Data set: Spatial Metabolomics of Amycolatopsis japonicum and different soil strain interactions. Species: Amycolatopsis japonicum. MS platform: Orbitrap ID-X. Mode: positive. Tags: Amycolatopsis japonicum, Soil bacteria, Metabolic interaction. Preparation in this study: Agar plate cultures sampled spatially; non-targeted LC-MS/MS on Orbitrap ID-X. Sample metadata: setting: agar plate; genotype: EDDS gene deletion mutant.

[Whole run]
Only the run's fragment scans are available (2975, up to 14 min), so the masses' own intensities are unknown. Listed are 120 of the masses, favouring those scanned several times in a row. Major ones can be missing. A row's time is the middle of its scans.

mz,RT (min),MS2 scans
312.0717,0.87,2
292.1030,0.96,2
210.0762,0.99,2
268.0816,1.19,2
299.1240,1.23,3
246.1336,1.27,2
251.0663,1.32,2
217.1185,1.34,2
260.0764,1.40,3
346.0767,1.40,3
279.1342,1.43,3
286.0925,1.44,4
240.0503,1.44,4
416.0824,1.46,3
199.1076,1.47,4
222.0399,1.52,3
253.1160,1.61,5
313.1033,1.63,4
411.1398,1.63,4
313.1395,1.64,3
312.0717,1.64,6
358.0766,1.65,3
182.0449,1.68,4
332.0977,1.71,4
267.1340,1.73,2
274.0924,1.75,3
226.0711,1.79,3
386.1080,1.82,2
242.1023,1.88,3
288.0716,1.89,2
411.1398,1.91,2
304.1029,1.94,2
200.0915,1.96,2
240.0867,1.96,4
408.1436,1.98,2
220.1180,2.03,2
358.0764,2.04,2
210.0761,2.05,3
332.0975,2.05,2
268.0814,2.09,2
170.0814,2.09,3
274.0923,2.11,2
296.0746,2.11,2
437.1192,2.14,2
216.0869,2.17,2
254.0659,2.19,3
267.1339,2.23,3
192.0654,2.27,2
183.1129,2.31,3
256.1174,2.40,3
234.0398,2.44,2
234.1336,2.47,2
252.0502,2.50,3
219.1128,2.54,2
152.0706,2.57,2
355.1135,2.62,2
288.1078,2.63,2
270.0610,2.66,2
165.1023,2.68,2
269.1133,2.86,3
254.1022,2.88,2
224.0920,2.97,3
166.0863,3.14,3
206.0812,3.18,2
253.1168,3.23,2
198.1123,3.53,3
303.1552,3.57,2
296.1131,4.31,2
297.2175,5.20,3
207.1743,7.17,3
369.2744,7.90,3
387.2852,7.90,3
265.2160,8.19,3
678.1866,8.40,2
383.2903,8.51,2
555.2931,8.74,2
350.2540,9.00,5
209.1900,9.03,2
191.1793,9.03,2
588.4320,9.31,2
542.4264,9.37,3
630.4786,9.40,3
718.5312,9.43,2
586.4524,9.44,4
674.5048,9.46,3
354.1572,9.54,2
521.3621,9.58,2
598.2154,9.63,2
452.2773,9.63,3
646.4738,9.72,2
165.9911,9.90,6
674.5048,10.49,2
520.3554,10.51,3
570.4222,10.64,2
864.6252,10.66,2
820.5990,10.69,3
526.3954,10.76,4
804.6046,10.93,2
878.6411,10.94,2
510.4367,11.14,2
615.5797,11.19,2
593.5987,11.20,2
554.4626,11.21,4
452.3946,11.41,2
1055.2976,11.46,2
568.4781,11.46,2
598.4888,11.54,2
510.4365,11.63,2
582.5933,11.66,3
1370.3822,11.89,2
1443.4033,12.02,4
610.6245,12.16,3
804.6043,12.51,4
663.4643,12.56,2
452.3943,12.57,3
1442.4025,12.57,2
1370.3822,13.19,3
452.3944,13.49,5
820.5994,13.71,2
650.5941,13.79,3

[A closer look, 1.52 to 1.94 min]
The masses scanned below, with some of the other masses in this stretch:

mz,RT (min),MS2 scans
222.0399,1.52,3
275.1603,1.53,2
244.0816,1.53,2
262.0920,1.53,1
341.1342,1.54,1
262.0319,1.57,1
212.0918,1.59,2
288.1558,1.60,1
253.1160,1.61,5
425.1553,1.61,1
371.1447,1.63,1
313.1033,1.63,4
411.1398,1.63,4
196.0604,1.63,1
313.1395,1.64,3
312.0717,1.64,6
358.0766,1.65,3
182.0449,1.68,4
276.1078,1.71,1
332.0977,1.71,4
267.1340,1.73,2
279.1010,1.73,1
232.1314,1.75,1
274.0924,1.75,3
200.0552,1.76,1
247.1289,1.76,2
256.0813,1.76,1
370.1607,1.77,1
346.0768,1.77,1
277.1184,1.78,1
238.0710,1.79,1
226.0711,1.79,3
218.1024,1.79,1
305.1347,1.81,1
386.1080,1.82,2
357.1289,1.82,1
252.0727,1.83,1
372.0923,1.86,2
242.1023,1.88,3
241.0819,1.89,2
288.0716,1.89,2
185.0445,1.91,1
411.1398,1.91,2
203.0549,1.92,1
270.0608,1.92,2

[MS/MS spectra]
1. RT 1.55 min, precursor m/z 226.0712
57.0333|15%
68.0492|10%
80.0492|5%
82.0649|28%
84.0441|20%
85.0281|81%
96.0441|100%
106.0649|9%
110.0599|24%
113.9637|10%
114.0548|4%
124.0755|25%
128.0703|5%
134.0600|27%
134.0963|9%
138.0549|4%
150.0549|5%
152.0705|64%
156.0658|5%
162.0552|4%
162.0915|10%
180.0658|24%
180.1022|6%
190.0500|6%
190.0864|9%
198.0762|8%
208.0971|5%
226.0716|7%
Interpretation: Composition C10H12NO5+; not identified further.
Peaks: m/z 57.0333 C3H5O+; m/z 68.0492 C4H6N+; m/z 80.0492 C5H6N+; m/z 82.0649 C5H8N+; m/z 84.0441 C4H6NO+; m/z 85.0281 C4H5O2+; m/z 96.0441 C5H6NO+; m/z 106.0649 C7H8N+; m/z 110.0599 C6H8NO+; m/z 114.0548 C5H8NO2+; m/z 124.0755 C7H10NO+; m/z 128.0703 C6H10NO2+ loss of C4H2O3; m/z 134.0600 C8H8NO+ loss of C2H4O4; m/z 138.0549 C7H8NO2+ loss of C3H4O3; m/z 150.0549 C8H8NO2+ loss of C2H4O3; m/z 152.0705 C8H10NO2+ loss of C2H2O3; m/z 156.0658 C7H10NO3+ loss of C3H2O2; m/z 162.0552 C9H8NO2+ loss of CH2O2 + H2O; m/z 180.0658 C9H10NO3+ loss of CH2O2; m/z 190.0500 C10H8NO3+ loss of 2 H2O; m/z 198.0762 C9H12NO4+ loss of CO; m/z 226.0716 C10H12NO5+ (precursor)

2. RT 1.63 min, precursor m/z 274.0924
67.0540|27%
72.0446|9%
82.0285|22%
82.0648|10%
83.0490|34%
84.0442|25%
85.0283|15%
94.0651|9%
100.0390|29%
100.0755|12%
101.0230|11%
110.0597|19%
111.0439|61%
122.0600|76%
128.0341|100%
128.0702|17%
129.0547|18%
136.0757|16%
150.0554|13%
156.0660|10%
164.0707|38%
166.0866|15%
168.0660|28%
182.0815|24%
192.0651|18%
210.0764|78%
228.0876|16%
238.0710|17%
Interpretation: C11H16NO7+; most likely C11H15NO7 as [M+H]+. No structure assigned.
Peaks: m/z 67.0540 C5H7+; m/z 72.0446 C3H6NO+; m/z 82.0285 C4H4NO+; m/z 82.0648 C5H8N+; m/z 83.0490 C5H7O+; m/z 84.0442 C4H6NO+; m/z 85.0283 C4H5O2+; m/z 94.0651 C6H8N+; m/z 100.0390 C4H6NO2+; m/z 100.0755 C5H10NO+; m/z 101.0230 C4H5O3+; m/z 110.0597 C6H8NO+; m/z 111.0439 C6H7O2+; m/z 122.0600 C7H8NO+; m/z 128.0341 C5H6NO3+; m/z 128.0702 C6H10NO2+; m/z 129.0547 C6H9O3+; m/z 136.0757 C8H10NO+; m/z 150.0554 C8H8NO2+; m/z 156.0660 C7H10NO3+; m/z 164.0707 C9H10NO2+; m/z 166.0866 C9H12NO2+; m/z 168.0660 C8H10NO3+; m/z 182.0815 C9H12NO3+ loss of C2H4O4; m/z 192.0651 C10H10NO3+; m/z 210.0764 C10H12NO4+ loss of CH2O2 + H2O; m/z 238.0710 C11H12NO5+ loss of 2 H2O

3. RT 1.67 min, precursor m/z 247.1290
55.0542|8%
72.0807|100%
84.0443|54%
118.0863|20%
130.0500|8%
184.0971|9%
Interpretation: Composition C10H19N2O5+; not identified further. Class: Carboxylic acids and derivatives.
Peaks: m/z 55.0542 C4H7+; m/z 72.0807 C4H10N+; m/z 84.0443 C4H6NO+; m/z 118.0863 C5H12NO2+; m/z 130.0500 C5H8NO3+; m/z 184.0971 C9H14NO3+ loss of CH5NO2

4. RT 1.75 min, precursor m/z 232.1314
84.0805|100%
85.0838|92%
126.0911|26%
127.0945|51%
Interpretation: Fragments with one fitting formula: 126.0911 C7H12NO+, 84.0805 C5H10N+. Formula: undetermined. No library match.

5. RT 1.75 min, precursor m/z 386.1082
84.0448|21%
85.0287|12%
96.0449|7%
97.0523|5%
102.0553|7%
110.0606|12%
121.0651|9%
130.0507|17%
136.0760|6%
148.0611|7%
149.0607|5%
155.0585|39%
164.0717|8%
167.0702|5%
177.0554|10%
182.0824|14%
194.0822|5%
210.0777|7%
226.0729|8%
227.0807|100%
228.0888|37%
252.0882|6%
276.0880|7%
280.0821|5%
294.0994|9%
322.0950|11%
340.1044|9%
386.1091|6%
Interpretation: Fragments with one fitting formula: 136.0760 C8H10NO+, 121.0651 C8H9O+, 102.0553 C4H8NO2+, 85.0287 C4H5O2+, 84.0448 C4H6NO+. Formula: undetermined. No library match.

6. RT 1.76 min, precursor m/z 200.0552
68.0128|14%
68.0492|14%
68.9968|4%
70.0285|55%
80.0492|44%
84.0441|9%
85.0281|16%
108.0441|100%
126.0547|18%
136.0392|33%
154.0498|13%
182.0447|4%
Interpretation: C8H10NO5+; most likely C8H9NO5 as [M+H]+. No structure assigned.
Possible structures for C8H9NO5 [M+H]+ (probability): Clavulanic acid, O=C(O)C1C(=CCO)OC2CC(=O)N21, p=36%; 2-[6-(carboxymethyl)-2H-1,4-oxazin-3-yl]acetic acid, O=C(O)CC1=CN=C(CC(=O)O)CO1, p=14%; 2-(prop-2-ynoylamino)pentanedioic acid, C#CC(=O)NC(CCC(=O)O)C(=O)O, p=9%; O=CC=C1NC(CCC(=O)O)C(=O)O1, p=7%; not listed, p=34%
Peaks: m/z 68.0128 C3H2NO+; m/z 68.0492 C4H6N+; m/z 68.9968 C3HO2+; m/z 70.0285 C3H4NO+; m/z 80.0492 C5H6N+; m/z 84.0441 C4H6NO+; m/z 85.0281 C4H5O2+; m/z 108.0441 C6H6NO+ loss of C2H4O4; m/z 126.0547 C6H8NO2+ loss of C2H2O3; m/z 136.0392 C7H6NO2+ loss of CH2O2 + H2O; m/z 154.0498 C7H8NO3+ loss of CH2O2; m/z 182.0447 C8H8NO4+ loss of H2O

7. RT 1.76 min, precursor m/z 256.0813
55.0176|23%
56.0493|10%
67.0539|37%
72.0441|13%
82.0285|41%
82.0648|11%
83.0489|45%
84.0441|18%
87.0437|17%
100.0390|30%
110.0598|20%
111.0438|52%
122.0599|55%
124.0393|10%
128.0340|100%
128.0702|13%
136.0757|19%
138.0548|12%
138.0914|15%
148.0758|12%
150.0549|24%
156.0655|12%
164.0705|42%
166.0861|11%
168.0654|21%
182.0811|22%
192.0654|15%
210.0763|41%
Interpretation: Comes out with scan 2, and the two masses fit one molecule, C11H15NO7, as [M+H]+ there and [M+H-H2O]+ here. So this ion is probably C11H14NO6+.
Peaks: m/z 55.0176 C3H3O+; m/z 56.0493 C3H6N+; m/z 67.0539 C5H7+; m/z 72.0441 C3H6NO+; m/z 82.0285 C4H4NO+; m/z 82.0648 C5H8N+; m/z 83.0489 C5H7O+; m/z 84.0441 C4H6NO+; m/z 87.0437 C4H7O2+; m/z 100.0390 C4H6NO2+; m/z 110.0598 C6H8NO+; m/z 111.0438 C6H7O2+; m/z 122.0599 C7H8NO+; m/z 124.0393 C6H6NO2+; m/z 128.0340 C5H6NO3+; m/z 128.0702 C6H10NO2+; m/z 136.0757 C8H10NO+; m/z 138.0548 C7H8NO2+; m/z 138.0914 C8H12NO+; m/z 148.0758 C9H10NO+; m/z 150.0549 C8H8NO2+; m/z 156.0655 C7H10NO3+; m/z 164.0705 C9H10NO2+ loss of C2H4O4; m/z 166.0861 C9H12NO2+ loss of C2H2O4; m/z 168.0654 C8H10NO3+ loss of C3H4O3; m/z 182.0811 C9H12NO3+ loss of C2H2O3; m/z 192.0654 C10H10NO3+ loss of CH2O2 + H2O; m/z 210.0763 C10H12NO4+ loss of CH2O2

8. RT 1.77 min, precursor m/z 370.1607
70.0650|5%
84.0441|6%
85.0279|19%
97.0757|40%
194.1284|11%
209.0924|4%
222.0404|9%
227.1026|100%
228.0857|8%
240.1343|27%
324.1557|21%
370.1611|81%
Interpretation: Ion formula probably C16H24N3O7+. Class: Carboxylic acids and derivatives.
Peaks: m/z 70.0650 C4H8N+; m/z 84.0441 C4H6NO+; m/z 85.0279 C4H5O2+; m/z 97.0757 C5H9N2+; m/z 194.1284 C10H16N3O+; m/z 209.0924 C10H13N2O3+; m/z 227.1026 C10H15N2O4+; m/z 228.0857 C10H14NO5+; m/z 240.1343 C11H18N3O3+; m/z 324.1557 C15H22N3O5+ loss of CH2O2; m/z 370.1611 C16H24N3O7+ (precursor)

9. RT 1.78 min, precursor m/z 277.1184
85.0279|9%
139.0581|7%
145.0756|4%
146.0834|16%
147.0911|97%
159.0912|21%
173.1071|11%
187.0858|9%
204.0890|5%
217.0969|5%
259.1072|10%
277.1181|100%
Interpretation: C14H17N2O4+; most likely C14H16N2O4 as [M+H]+. No structure assigned. Class: Carboxylic acids and derivatives.
Possible structures for C14H16N2O4 [M+H]+ (probability): Cc1cc2ncn(C(CCC(=O)O)C(=O)O)c2cc1C (in silico), p=15%; not listed, p=85%
Peaks: m/z 85.0279 C4H5O2+; m/z 145.0756 C9H9N2+; m/z 146.0834 C9H10N2+•; m/z 147.0911 C9H11N2+; m/z 159.0912 C10H11N2+; m/z 173.1071 C11H13N2+; m/z 187.0858 C11H11N2O+ loss of C3H6O3; m/z 217.0969 C12H13N2O2+ loss of C2H4O2; m/z 259.1072 C14H15N2O3+ loss of H2O; m/z 277.1181 C14H17N2O4+ (precursor)

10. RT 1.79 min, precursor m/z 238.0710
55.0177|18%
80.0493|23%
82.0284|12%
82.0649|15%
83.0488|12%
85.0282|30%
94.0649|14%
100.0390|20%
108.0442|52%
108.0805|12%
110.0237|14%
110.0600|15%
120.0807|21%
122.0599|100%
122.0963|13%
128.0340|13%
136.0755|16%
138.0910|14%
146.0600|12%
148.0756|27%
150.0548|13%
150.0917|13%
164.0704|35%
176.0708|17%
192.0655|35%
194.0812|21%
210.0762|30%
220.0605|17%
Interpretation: Appears at about the same time as scan 2, and the two masses fit one molecule, C11H15NO7, as [M+H]+ there and [M+H-2H2O]+ here. The ion is then C11H12NO5+.
Peaks: m/z 55.0177 C3H3O+; m/z 80.0493 C5H6N+; m/z 82.0284 C4H4NO+; m/z 82.0649 C5H8N+; m/z 83.0488 C5H7O+; m/z 85.0282 C4H5O2+; m/z 94.0649 C6H8N+; m/z 100.0390 C4H6NO2+; m/z 108.0442 C6H6NO+; m/z 108.0805 C7H10N+; m/z 110.0237 C5H4NO2+; m/z 110.0600 C6H8NO+; m/z 120.0807 C8H10N+; m/z 122.0599 C7H8NO+; m/z 122.0963 C8H12N+; m/z 128.0340 C5H6NO3+; m/z 136.0755 C8H10NO+; m/z 138.0910 C8H12NO+ loss of C3O4; m/z 146.0600 C9H8NO+ loss of C2H4O4; m/z 148.0756 C9H10NO+ loss of C2H2O4; m/z 150.0548 C8H8NO2+ loss of C3H4O3; m/z 150.0917 C9H12NO+ loss of C2O4; m/z 164.0704 C9H10NO2+ loss of C2H2O3; m/z 176.0708 C10H10NO2+ loss of CH2O3; m/z 192.0655 C10H10NO3+ loss of CH2O2; m/z 194.0812 C10H12NO3+ loss of CO2; m/z 210.0762 C10H12NO4+ loss of CO; m/z 220.0605 C11H10NO4+ loss of H2O

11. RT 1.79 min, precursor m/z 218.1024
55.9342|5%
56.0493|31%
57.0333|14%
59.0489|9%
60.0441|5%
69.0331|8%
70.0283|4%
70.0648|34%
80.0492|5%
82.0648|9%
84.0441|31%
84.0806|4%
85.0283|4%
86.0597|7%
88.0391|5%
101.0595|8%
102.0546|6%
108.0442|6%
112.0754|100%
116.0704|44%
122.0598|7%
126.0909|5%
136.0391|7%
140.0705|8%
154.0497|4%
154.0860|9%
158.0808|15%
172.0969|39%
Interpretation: C9H16NO5+; most likely C9H15NO5 as [M+H]+. No structure assigned.
Peaks: m/z 56.0493 C3H6N+; m/z 57.0333 C3H5O+; m/z 59.0489 C3H7O+; m/z 60.0441 C2H6NO+; m/z 69.0331 C4H5O+; m/z 70.0283 C3H4NO+; m/z 70.0648 C4H8N+; m/z 80.0492 C5H6N+; m/z 82.0648 C5H8N+; m/z 84.0441 C4H6NO+; m/z 84.0806 C5H10N+; m/z 85.0283 C4H5O2+; m/z 86.0597 C4H8NO+; m/z 88.0391 C3H6NO2+; m/z 101.0595 C5H9O2+; m/z 102.0546 C4H8NO2+; m/z 108.0442 C6H6NO+; m/z 112.0754 C6H10NO+; m/z 116.0704 C5H10NO2+; m/z 122.0598 C7H8NO+; m/z 126.0909 C7H12NO+ loss of C2H4O4; m/z 136.0391 C7H6NO2+; m/z 140.0705 C7H10NO2+ loss of C2H6O3; m/z 154.0497 C7H8NO3+; m/z 154.0860 C8H12NO2+ loss of CH2O2 + H2O; m/z 158.0808 C7H12NO3+ loss of C2H4O2; m/z 172.0969 C8H14NO3+ loss of CH2O2

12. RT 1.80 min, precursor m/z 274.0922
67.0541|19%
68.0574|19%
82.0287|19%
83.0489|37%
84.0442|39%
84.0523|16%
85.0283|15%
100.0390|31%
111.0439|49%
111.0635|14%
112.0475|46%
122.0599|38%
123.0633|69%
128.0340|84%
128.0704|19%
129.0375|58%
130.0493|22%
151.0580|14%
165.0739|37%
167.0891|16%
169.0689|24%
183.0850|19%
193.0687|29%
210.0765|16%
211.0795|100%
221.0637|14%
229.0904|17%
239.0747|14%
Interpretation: Composition C11H16NO7+; not identified further. This scan alone may not settle the call.

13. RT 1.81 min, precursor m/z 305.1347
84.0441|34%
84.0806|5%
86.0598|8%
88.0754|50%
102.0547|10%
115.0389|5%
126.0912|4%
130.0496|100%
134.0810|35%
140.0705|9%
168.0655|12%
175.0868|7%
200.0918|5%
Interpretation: C12H21N2O7+; most likely C12H20N2O7 as [M+H]+. No structure assigned. Class: Carboxylic acids and derivatives.
Peaks: m/z 84.0441 C4H6NO+; m/z 84.0806 C5H10N+; m/z 86.0598 C4H8NO+; m/z 88.0754 C4H10NO+; m/z 102.0547 C4H8NO2+; m/z 115.0389 C5H7O3+; m/z 126.0912 C7H12NO+; m/z 130.0496 C5H8NO3+; m/z 134.0810 C5H12NO3+; m/z 140.0705 C7H10NO2+; m/z 168.0655 C8H10NO3+; m/z 175.0868 C10H11N2O+; m/z 200.0918 C9H14NO4+

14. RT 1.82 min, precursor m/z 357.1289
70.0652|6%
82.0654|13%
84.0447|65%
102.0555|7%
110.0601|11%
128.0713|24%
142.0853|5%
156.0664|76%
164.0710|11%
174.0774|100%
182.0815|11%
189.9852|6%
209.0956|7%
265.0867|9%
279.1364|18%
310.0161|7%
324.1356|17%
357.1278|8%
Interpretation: Ion formula probably C15H21N2O8+. Another ion of the same compound would help confirm this.

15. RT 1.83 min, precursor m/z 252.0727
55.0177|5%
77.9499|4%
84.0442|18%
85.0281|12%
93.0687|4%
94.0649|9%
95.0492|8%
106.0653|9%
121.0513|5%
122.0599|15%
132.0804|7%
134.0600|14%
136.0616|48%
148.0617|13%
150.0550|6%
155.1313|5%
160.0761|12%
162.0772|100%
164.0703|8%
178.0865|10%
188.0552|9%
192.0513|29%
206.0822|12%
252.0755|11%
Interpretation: [M+H]+ of C9H9N5O4; best candidate, uncertain: 2-(9H-purin-6-ylamino)butanedioic acid, O=C(O)CC(Nc1ncnc2[nH]cnc12)C(=O)O. Class: Carboxylic acids and derivatives.
Possible structures for C9H9N5O4 [M+H]+ (probability): 2-(9H-purin-6-ylamino)butanedioic acid, O=C(O)CC(Nc1ncnc2[nH]cnc12)C(=O)O, p=63%; O=C(O)CC(N=c1ncnc2[nH][nH]cc1-2)C(=O)O (in silico), p=4%; not listed, p=33%
Peaks: m/z 55.0177 C3H3O+; m/z 84.0442 C4H6NO+; m/z 85.0281 C4H5O2+; m/z 94.0649 C6H8N+; m/z 95.0492 C6H7O+; m/z 106.0653 C7H8N+; m/z 121.0513 C5H5N4+; m/z 122.0599 C7H8NO+; m/z 136.0616 C5H6N5+; m/z 148.0617 C6H6N5+; m/z 162.0772 C7H8N5+ loss of C2H2O4; m/z 192.0513 C7H6N5O2+ loss of C2H4O2

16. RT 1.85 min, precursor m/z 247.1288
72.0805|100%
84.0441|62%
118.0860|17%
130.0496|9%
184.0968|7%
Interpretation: [M+H]+ of C10H18N2O5, probably gamma-glutamylvaline, CC(C)C(NC(=O)CCC(N)C(=O)O)C(=O)O.
Possible structures for C10H18N2O5 [M+H]+ (probability): gamma-glutamylvaline, CC(C)C(NC(=O)CCC(N)C(=O)O)C(=O)O, p=71%; 2-amino-5-[[(1S)-1-carboxybutyl]amino]-5-oxopentanoic acid, CCCC(NC(=O)CCC(N)C(=O)O)C(=O)O, p=4%; not listed, p=25%
Peaks: m/z 72.0805 C4H10N+ valine immonium; m/z 84.0441 C4H6NO+; m/z 118.0860 C5H12NO2+ from *NC(C(=O)O)C(C)C; m/z 130.0496 C5H8NO3+ from *C(=O)CCC(N)C(=O)O; m/z 184.0968 C9H14NO3+ loss of CH5NO2

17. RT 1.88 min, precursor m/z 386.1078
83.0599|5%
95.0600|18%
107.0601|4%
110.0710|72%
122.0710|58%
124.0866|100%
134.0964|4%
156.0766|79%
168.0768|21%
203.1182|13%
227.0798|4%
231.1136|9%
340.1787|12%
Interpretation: Ion formula probably C16H20NO10+. This scan alone may not settle the call. Much of the strong signal is not assigned to this ion.

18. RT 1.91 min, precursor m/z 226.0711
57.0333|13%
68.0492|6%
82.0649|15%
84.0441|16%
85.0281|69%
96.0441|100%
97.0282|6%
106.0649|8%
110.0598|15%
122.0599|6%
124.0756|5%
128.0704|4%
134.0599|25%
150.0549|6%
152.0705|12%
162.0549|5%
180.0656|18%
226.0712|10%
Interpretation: Composition C10H12NO5+; not identified further.
Peaks: m/z 57.0333 C3H5O+; m/z 68.0492 C4H6N+; m/z 82.0649 C5H8N+; m/z 84.0441 C4H6NO+; m/z 85.0281 C4H5O2+; m/z 96.0441 C5H6NO+; m/z 97.0282 C5H5O2+; m/z 106.0649 C7H8N+; m/z 110.0598 C6H8NO+; m/z 122.0599 C7H8NO+; m/z 124.0756 C7H10NO+; m/z 128.0704 C6H10NO2+ loss of C4H2O3; m/z 134.0599 C8H8NO+ loss of C2H4O4; m/z 150.0549 C8H8NO2+ loss of C2H4O3; m/z 152.0705 C8H10NO2+ loss of C2H2O3; m/z 162.0549 C9H8NO2+ loss of CH2O2 + H2O; m/z 180.0656 C9H10NO3+ loss of CH2O2; m/z 226.0712 C10H12NO5+ (precursor)

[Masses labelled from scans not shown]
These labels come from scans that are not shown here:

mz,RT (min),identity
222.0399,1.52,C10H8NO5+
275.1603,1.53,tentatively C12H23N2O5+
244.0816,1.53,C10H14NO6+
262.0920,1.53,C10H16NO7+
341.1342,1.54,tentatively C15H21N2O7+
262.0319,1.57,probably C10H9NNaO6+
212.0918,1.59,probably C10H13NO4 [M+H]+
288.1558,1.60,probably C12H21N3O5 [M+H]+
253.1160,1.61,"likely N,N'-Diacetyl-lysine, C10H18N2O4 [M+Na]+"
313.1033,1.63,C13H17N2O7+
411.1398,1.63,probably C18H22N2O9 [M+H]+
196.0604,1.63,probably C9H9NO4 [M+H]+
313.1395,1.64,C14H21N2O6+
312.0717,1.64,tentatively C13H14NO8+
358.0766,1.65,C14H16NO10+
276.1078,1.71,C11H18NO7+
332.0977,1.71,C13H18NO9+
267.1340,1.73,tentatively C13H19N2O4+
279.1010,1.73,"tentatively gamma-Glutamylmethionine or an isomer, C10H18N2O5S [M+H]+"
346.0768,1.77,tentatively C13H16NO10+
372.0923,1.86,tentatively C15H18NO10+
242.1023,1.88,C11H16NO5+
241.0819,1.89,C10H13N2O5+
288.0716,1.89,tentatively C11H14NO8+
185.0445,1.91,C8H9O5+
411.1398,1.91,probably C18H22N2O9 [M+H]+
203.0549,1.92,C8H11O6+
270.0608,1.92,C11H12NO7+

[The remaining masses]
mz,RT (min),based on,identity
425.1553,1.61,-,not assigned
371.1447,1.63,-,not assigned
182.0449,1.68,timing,probably [M+H-H2O]+ of the molecule that gives 200.0552 (C8H9NO5)
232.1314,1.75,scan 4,not assigned
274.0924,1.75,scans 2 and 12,probably C11H15NO7 [M+H]+
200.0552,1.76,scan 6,probably C8H9NO5 [M+H]+
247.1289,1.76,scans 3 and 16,"likely gamma-glutamylvaline, C10H18N2O5 [M+H]+"
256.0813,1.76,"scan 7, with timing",probably [M+H-H2O]+ of the molecule that gives 274.0924 (C11H15NO7)
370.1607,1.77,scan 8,tentatively C16H24N3O7+
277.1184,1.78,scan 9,probably C14H16N2O4 [M+H]+
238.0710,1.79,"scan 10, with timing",probably [M+H-2H2O]+ of the molecule that gives 274.0924 (C11H15NO7)
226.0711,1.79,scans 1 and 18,C10H12NO5+
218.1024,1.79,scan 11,probably C9H15NO5 [M+H]+
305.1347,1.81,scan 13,probably C12H20N2O7 [M+H]+
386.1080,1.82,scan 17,tentatively C16H20NO10+ (the spectrum may be mixed)
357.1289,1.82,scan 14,tentatively C15H21N2O8+
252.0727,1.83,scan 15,"tentatively 2-(9H-purin-6-ylamino)butanedioic acid, C9H9N5O4 [M+H]+"

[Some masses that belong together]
- At 1.75 min, 3 masses probably come from one molecule, C11H15NO7: 274.0924 [M+H]+, 256.0813 [M+H-H2O]+ and 238.0710 [M+H-2H2O]+.
- At 1.76 min, 2 masses probably come from one molecule, C8H9NO5: 200.0552 [M+H]+ and 182.0449 [M+H-H2O]+.